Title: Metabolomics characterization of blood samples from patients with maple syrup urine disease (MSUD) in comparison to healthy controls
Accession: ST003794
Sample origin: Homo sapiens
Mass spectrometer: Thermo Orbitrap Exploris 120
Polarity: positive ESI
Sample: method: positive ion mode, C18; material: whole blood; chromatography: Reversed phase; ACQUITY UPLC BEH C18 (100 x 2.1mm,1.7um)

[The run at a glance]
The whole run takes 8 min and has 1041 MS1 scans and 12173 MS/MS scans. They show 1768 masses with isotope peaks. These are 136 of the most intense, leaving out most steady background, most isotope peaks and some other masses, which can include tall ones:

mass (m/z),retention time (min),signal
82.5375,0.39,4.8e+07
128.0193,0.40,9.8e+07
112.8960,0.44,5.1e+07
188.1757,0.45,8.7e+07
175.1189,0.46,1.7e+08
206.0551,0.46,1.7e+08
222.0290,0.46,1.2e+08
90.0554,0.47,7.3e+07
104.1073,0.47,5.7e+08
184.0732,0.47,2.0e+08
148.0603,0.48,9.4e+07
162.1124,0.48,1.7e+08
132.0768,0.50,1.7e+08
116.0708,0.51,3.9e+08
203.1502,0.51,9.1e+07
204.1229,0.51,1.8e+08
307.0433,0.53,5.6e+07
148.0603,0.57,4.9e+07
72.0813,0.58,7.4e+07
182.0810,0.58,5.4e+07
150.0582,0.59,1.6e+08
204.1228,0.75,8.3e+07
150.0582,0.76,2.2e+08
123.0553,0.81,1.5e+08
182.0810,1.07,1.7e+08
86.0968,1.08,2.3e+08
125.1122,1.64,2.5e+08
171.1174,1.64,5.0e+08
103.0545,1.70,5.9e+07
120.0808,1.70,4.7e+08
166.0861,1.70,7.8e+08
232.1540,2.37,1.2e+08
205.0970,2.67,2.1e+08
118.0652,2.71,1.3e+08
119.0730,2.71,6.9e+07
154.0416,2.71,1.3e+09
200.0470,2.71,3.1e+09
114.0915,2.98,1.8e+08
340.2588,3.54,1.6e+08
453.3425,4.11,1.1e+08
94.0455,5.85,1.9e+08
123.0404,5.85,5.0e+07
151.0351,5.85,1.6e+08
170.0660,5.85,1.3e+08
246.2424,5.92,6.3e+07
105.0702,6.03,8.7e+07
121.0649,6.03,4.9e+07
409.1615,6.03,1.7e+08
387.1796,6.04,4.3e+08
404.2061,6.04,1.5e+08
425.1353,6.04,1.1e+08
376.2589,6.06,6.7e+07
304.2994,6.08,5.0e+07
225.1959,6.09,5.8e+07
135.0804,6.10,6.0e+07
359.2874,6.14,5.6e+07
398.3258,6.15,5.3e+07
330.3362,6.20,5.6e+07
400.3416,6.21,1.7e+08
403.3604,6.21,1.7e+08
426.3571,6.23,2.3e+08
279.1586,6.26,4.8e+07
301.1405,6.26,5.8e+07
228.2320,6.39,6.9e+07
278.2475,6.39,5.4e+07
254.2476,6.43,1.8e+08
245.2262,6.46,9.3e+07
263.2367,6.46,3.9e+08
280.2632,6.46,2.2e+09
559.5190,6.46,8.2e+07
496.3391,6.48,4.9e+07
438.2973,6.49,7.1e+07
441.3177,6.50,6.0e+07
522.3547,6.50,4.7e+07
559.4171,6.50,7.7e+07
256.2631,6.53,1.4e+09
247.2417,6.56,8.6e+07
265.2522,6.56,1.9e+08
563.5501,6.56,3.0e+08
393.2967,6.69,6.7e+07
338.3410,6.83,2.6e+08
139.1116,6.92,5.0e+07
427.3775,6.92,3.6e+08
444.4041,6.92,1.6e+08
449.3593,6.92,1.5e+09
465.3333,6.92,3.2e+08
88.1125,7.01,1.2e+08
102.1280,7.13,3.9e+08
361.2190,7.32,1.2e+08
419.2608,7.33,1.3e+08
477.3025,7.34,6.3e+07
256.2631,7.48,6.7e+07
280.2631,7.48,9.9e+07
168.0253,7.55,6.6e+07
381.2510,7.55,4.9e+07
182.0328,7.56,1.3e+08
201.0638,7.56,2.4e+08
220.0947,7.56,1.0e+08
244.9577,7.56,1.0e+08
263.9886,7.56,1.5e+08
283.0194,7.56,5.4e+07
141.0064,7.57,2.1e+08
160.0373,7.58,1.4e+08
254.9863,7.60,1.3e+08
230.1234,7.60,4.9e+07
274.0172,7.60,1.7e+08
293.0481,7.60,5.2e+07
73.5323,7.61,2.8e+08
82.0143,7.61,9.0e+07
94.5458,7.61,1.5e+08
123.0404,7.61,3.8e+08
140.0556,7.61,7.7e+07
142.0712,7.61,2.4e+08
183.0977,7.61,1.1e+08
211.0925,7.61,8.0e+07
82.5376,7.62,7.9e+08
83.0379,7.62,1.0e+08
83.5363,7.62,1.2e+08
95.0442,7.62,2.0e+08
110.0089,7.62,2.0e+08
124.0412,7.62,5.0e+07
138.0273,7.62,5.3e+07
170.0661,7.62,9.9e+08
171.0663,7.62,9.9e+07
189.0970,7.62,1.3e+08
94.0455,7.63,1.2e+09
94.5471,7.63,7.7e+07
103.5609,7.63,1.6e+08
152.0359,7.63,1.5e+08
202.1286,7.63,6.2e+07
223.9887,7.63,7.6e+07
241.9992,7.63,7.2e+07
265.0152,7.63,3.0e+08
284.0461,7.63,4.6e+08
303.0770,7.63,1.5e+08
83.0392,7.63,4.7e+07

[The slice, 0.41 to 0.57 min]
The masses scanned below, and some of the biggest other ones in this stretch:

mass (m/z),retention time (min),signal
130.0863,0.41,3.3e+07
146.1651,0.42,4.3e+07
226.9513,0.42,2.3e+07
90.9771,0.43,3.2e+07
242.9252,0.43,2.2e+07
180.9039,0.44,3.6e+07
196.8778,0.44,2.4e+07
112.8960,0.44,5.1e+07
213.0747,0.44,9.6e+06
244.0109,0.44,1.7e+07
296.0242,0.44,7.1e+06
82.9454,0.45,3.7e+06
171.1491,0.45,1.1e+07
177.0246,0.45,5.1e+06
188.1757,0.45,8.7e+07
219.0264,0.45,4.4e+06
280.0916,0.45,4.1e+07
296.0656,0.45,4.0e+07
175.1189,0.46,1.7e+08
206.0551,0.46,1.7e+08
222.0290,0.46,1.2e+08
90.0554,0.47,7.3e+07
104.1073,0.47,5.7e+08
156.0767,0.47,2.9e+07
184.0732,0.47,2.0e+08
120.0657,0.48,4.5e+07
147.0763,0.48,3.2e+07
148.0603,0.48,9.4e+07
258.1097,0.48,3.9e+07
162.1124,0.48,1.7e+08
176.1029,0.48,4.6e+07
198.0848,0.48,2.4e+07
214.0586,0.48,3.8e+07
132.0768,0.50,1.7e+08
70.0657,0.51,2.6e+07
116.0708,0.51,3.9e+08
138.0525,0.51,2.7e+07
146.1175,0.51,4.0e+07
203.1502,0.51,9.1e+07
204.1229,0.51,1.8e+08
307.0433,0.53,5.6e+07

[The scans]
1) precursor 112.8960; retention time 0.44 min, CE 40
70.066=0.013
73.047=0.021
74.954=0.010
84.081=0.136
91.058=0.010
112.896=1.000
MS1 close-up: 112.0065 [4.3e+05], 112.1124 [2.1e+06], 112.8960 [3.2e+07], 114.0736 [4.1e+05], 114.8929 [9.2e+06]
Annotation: Formula: undetermined. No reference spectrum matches.

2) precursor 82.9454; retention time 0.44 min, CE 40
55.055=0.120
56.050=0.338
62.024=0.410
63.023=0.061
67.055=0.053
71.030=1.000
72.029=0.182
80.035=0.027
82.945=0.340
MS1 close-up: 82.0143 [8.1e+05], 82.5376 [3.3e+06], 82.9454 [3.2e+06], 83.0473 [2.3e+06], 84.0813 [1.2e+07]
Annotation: Formula: undetermined. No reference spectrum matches. The spectrum may be mixed.

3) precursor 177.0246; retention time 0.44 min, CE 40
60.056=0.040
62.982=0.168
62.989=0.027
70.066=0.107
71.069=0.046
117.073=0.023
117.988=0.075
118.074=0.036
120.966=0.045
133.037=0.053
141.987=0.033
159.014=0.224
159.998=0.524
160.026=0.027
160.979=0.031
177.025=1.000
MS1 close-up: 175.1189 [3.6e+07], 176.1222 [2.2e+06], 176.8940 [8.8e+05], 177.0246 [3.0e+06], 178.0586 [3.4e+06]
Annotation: Precursor loses NH3 to 159.998, H2O to 159.014. Formula: undetermined. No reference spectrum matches.

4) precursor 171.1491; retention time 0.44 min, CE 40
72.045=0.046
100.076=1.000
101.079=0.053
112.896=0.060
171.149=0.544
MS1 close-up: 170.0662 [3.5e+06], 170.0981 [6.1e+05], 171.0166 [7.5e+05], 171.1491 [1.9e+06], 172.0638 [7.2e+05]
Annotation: C9H19N2O+; most likely C9H18N2O as [M+H]+. No structure assigned. (p = 0.72) The spectrum may be mixed.
Structure candidates for C9H18N2O [M+H]+, most likely first: N-(3-pyrrolidin-1-ylpropyl)acetamide, CC(=O)NCCCN1CCCC1 (in silico) 11% | something else 89%
Peaks: 171.149 C9H19N2O+ (precursor) | 100.076 C5H10NO+ (C4H9N lost) | 72.045 C3H6NO+ (C6H13N lost)

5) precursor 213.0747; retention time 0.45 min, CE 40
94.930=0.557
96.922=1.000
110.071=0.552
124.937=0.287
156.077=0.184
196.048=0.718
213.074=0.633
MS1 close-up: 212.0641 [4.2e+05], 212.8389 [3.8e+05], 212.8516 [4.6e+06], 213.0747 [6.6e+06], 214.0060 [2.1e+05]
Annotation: Composition C6H14KN4O2+; not identified further. Another ion of the same compound would help confirm this.

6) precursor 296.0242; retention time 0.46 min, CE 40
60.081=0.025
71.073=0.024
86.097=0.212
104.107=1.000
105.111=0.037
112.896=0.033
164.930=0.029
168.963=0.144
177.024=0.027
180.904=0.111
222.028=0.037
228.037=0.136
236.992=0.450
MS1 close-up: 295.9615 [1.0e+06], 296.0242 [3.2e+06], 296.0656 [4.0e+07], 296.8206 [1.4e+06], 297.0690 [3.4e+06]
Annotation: Low-mass fragments fit 86.097 C5H12N+. Possible markers: 86.097 (leucine or isoleucine immonium). Formula: undetermined. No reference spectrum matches. The spectrum may be mixed.

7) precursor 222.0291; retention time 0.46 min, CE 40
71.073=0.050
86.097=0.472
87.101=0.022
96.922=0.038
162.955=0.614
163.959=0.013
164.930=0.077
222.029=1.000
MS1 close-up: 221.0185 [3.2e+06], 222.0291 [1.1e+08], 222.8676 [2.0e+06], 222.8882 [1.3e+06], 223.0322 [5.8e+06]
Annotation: Best structure, with high confidence: Phosphocholine, C[N+](C)(C)CCOP(=O)([O-])O (C5H14NO4P, [M+K]+). (p = 0.91).
Structure candidates for C5H14NO4P [M+K]+, most likely first: Phosphocholine, C[N+](C)(C)CCOP(=O)([O-])O 91% | something else 9%
Peaks: 222.029 C5H14KNO4P+ (precursor) | 162.955 C2H5KO4P+ (C3H9N lost) | 86.097 C5H12N+

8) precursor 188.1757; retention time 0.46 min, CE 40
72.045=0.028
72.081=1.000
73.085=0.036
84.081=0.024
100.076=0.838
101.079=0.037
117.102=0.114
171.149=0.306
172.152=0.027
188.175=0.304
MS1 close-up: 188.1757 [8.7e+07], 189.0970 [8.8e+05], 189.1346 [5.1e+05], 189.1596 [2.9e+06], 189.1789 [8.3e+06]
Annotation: N1-Acetylspermidine, C9H21N3O, [M+H]+, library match (level 2). SMILES CC(=O)NCCCNCCCCN. Belongs to Organic acids and derivatives / Carboximidic acids and derivatives.
Peaks: 188.175 C9H22N3O+ (precursor) | 171.149 C9H19N2O+ (NH3 lost) | 117.102 C5H13N2O+ (C4H9N lost) | 100.076 C5H10NO+ (C4H12N2 lost) | 84.081 C5H10N+ | 72.081 C4H10N+ | 72.045 C3H6NO+

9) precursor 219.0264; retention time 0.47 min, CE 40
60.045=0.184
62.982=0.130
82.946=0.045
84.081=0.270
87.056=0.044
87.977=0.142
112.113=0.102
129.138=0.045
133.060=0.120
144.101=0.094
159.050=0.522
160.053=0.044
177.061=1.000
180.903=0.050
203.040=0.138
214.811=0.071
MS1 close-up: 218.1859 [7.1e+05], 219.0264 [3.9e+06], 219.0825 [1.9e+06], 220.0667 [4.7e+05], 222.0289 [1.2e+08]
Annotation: Low-mass fragments fit 60.045 C2H6NO+. Formula: undetermined. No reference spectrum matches.

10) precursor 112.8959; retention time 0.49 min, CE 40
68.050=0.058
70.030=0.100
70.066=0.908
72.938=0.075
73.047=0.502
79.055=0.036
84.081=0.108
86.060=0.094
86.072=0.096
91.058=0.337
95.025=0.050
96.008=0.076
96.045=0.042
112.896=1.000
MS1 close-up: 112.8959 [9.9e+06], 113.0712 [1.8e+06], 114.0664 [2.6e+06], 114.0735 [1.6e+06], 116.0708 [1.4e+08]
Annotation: Formula: undetermined. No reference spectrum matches.

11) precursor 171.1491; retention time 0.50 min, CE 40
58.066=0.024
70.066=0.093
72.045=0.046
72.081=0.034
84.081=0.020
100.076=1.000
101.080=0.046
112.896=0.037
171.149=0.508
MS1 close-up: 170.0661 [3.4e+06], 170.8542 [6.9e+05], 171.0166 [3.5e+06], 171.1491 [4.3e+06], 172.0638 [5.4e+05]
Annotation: Elutes with scan 8, and the two masses fit one molecule, C9H21N3O, as [M+H]+ there and [M+H-NH3]+ here. That would make the ion C9H19N2O+.
Structure candidates for C9H18N2O [M+H]+, most likely first: N-(3-pyrrolidin-1-ylpropyl)acetamide, CC(=O)NCCCN1CCCC1 (in silico) 11% | something else 89%
Peaks: 171.149 C9H19N2O+ (precursor) | 100.076 C5H10NO+ (C4H9N lost) | 72.045 C3H6NO+ (C6H13N lost) | 70.066 C4H8N+

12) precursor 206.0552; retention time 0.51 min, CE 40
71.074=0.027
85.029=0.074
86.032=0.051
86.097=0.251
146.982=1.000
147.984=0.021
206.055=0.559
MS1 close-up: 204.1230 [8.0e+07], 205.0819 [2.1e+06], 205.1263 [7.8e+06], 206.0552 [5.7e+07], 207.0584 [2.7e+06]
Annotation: Appears at about the same time as scan 7, and together they fit one molecule, C5H14NO4P, as [M+K]+ there and [M+Na]+ here. [M+Na]+ of C5H14NO4P, probably Phosphocholine, C[N+](C)(C)CCOP(=O)([O-])O. (p = 0.90). Class: Organic phosphoric acids and derivatives.
Structure candidates for C5H14NO4P [M+Na]+, most likely first: Phosphocholine, C[N+](C)(C)CCOP(=O)([O-])O 90% | something else 10%
Peaks: 206.055 C5H14NNaO4P+ (precursor) | 146.982 C2H5NaO4P+ (C3H9N lost) | 86.097 C5H12N+

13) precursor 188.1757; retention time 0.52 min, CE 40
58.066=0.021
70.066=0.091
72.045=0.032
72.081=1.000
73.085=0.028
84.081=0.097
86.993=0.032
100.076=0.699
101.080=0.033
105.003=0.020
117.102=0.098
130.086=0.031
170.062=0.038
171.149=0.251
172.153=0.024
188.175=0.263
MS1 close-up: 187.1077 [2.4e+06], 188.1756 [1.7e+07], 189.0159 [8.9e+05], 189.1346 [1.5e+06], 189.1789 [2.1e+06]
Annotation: Putatively N1-Acetylspermidine (C9H21N3O, [M+H]+): CC(=O)NCCCNCCCCN.
Peaks: 188.175 C9H22N3O+ (precursor) | 171.149 C9H19N2O+ (NH3 lost) | 117.102 C5H13N2O+ (C4H9N lost) | 100.076 C5H10NO+ (C4H12N2 lost) | 84.081 C5H10N+ | 72.081 C4H10N+ | 72.045 C3H6NO+ | 70.066 C4H8N+ | 58.066 C3H8N+

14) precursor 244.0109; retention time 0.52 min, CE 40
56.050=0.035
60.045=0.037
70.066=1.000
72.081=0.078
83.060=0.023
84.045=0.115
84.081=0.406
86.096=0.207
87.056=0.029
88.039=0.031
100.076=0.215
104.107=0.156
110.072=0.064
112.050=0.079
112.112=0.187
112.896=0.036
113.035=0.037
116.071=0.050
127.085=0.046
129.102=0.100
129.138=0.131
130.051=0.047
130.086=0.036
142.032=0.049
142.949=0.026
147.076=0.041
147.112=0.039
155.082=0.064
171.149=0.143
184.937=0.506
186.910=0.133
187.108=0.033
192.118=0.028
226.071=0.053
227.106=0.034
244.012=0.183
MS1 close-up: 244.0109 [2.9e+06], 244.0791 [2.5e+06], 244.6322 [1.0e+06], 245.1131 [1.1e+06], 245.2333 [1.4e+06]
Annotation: Composition C5H13KNNaO4P+; not identified further. Another ion of the same compound would help confirm this. (p = 0.97).
Peaks: 244.012 C5H13KNNaO4P+ (precursor) | 184.937 C2H4KNaO4P+ (C3H9N lost) | 100.076 C5H10NO+ | 86.096 C5H12N+ | 84.081 C5H10N+ | 84.045 C4H6NO+ | 72.081 C4H10N+ | 70.066 C4H8N+

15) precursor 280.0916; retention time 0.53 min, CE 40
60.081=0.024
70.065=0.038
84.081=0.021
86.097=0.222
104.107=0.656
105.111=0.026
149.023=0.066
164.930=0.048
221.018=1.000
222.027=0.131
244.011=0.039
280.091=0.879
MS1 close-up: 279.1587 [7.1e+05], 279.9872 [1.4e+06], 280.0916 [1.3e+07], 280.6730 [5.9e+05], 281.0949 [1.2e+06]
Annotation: C8H20NO6P, seen as [M+Na]+. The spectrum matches Glycero-3-phosphocholine, C[N+](C)(C)CCOP(=O)([O-])OCC(O)CO (MSI level 2). Regioisomers cannot be ruled out by MS2. Compound class: Lipids and lipid-like molecules / Glycerophospholipids.
Peaks: 280.091 C8H20NNaO6P+ (precursor) | 221.018 C5H11NaO6P+ (C3H9N lost) | 104.107 C5H14NO+ choline | 86.097 C5H12N+ | 60.081 C3H10N+ protonated trimethylamine

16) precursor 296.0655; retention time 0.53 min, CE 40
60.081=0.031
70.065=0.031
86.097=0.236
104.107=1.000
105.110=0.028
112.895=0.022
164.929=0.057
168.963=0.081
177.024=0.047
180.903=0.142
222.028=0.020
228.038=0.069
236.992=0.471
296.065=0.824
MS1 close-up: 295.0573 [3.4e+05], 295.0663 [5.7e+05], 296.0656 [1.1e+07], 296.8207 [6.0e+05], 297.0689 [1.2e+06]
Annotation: Appears at about the same time as scan 15, and the two masses fit one molecule, C8H20NO6P, as [M+Na]+ there and [M+K]+ here. Best structure, with high confidence: Glycero-3-phosphocholine, C[N+](C)(C)CCOP(=O)([O-])OCC(O)CO (C8H20NO6P, [M+K]+). (p = 0.92).
Structure candidates for C8H20NO6P [M+K]+, most likely first: Glycero-3-phosphocholine, C[N+](C)(C)CCOP(=O)([O-])OCC(O)CO 92% | something else 8%
Peaks: 296.065 C8H20KNO6P+ (precursor) | 236.992 C5H11KO6P+ (C3H9N lost) | 104.107 C5H14NO+ choline | 86.097 C5H12N+

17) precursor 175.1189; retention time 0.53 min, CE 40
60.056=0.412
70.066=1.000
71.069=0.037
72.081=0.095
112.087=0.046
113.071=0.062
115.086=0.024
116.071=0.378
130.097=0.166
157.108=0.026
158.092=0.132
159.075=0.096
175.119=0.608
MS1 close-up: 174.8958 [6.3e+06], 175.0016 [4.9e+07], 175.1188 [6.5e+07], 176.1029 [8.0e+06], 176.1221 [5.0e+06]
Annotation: C6H14N4O2, seen as [M+H]+. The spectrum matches Arginine, N=C(N)NCCCC(N)C(=O)O (MSI level 2). Class: Carboxylic acids and derivatives.
Peaks: 175.119 C6H15N4O2+ (precursor) | 158.092 C6H12N3O2+ (NH3 lost) | 157.108 C6H13N4O+ (H2O lost) | 130.097 C5H12N3O+ (CH3NO lost) | 116.071 C5H10NO2+ (CH5N3 lost) | 115.086 C5H11N2O+ (CH4N2O lost) | 113.071 C5H9N2O+ (CH6N2O lost) | 112.087 C5H10N3+ (CH5NO2 lost) | 72.081 C4H10N+ | 70.066 C4H8N+

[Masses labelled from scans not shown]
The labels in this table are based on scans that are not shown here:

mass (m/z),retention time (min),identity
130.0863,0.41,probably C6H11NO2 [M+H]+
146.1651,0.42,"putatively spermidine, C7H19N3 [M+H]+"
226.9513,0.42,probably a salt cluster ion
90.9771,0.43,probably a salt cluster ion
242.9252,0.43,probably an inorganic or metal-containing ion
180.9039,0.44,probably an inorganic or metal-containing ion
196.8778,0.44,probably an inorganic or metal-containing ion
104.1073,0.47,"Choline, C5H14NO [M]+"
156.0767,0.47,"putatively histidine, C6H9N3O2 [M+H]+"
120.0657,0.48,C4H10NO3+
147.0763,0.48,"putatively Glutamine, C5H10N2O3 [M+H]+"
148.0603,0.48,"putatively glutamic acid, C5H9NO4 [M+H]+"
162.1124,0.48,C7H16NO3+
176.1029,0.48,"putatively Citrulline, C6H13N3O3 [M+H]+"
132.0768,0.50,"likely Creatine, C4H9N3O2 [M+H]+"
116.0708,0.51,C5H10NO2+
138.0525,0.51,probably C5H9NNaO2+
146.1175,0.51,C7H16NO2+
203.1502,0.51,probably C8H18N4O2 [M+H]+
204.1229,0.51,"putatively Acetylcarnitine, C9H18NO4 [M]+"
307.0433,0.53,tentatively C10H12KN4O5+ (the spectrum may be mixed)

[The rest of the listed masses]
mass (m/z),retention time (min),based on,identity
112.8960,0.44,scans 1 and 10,unassigned
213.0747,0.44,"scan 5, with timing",probably [M+K]+ of the molecule that gives 175.1189 (putatively Arginine)
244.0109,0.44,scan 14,probably C5H13KNNaO4P+
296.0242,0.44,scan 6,unassigned
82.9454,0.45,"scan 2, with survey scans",probably an isotope peak of 80.9484
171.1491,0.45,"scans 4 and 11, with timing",probably [M+H-NH3]+ of the molecule that gives 188.1757 (putatively N1-Acetylspermidine)
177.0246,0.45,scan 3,unassigned
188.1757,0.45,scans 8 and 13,"putatively N1-Acetylspermidine, C9H21N3O [M+H]+"
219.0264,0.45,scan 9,unassigned
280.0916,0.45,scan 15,"putatively Glycero-3-phosphocholine, C8H20NO6P [M+Na]+"
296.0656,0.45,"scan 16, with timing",probably [M+K]+ of the molecule that gives 280.0916 (putatively Glycero-3-phosphocholine)
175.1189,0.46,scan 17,"putatively Arginine, C6H14N4O2 [M+H]+"
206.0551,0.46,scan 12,"likely Phosphocholine, C5H14NO4P [M+Na]+"
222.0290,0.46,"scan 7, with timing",probably [M+K]+ of the molecule that gives 206.0551 (likely Phosphocholine)
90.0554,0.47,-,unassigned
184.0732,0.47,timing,probably [M+H]+ of the molecule that gives 206.0551 (likely Phosphocholine)
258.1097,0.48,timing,probably [M+H]+ of the molecule that gives 280.0916 (putatively Glycero-3-phosphocholine)
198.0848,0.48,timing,probably [M+Na]+ of the molecule that gives 176.1029 (putatively Citrulline)
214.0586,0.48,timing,probably [M+K]+ of the molecule that gives 176.1029 (putatively Citrulline)
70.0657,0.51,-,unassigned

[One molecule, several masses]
- At 0.45 min, 2 masses probably come from one molecule, putatively N1-Acetylspermidine (C9H21N3O): 188.1757 [M+H]+ and 171.1491 [M+H-NH3]+.
- At 0.45 min, 3 masses probably come from one molecule, putatively Glycero-3-phosphocholine (C8H20NO6P): 280.0916 [M+Na]+, 258.1097 [M+H]+ and 296.0656 [M+K]+.
- At 0.46 min, 2 masses probably come from one molecule, putatively Arginine (C6H14N4O2): 175.1189 [M+H]+ and 213.0747 [M+K]+.
- At 0.46 min, 3 masses probably come from one molecule, likely Phosphocholine (C5H14NO4P): 206.0551 [M+Na]+, 184.0732 [M+H]+ and 222.0290 [M+K]+.
- At 0.48 min, 3 masses probably come from one molecule, putatively Citrulline (C6H13N3O3): 176.1029 [M+H]+, 198.0848 [M+Na]+ and 214.0586 [M+K]+.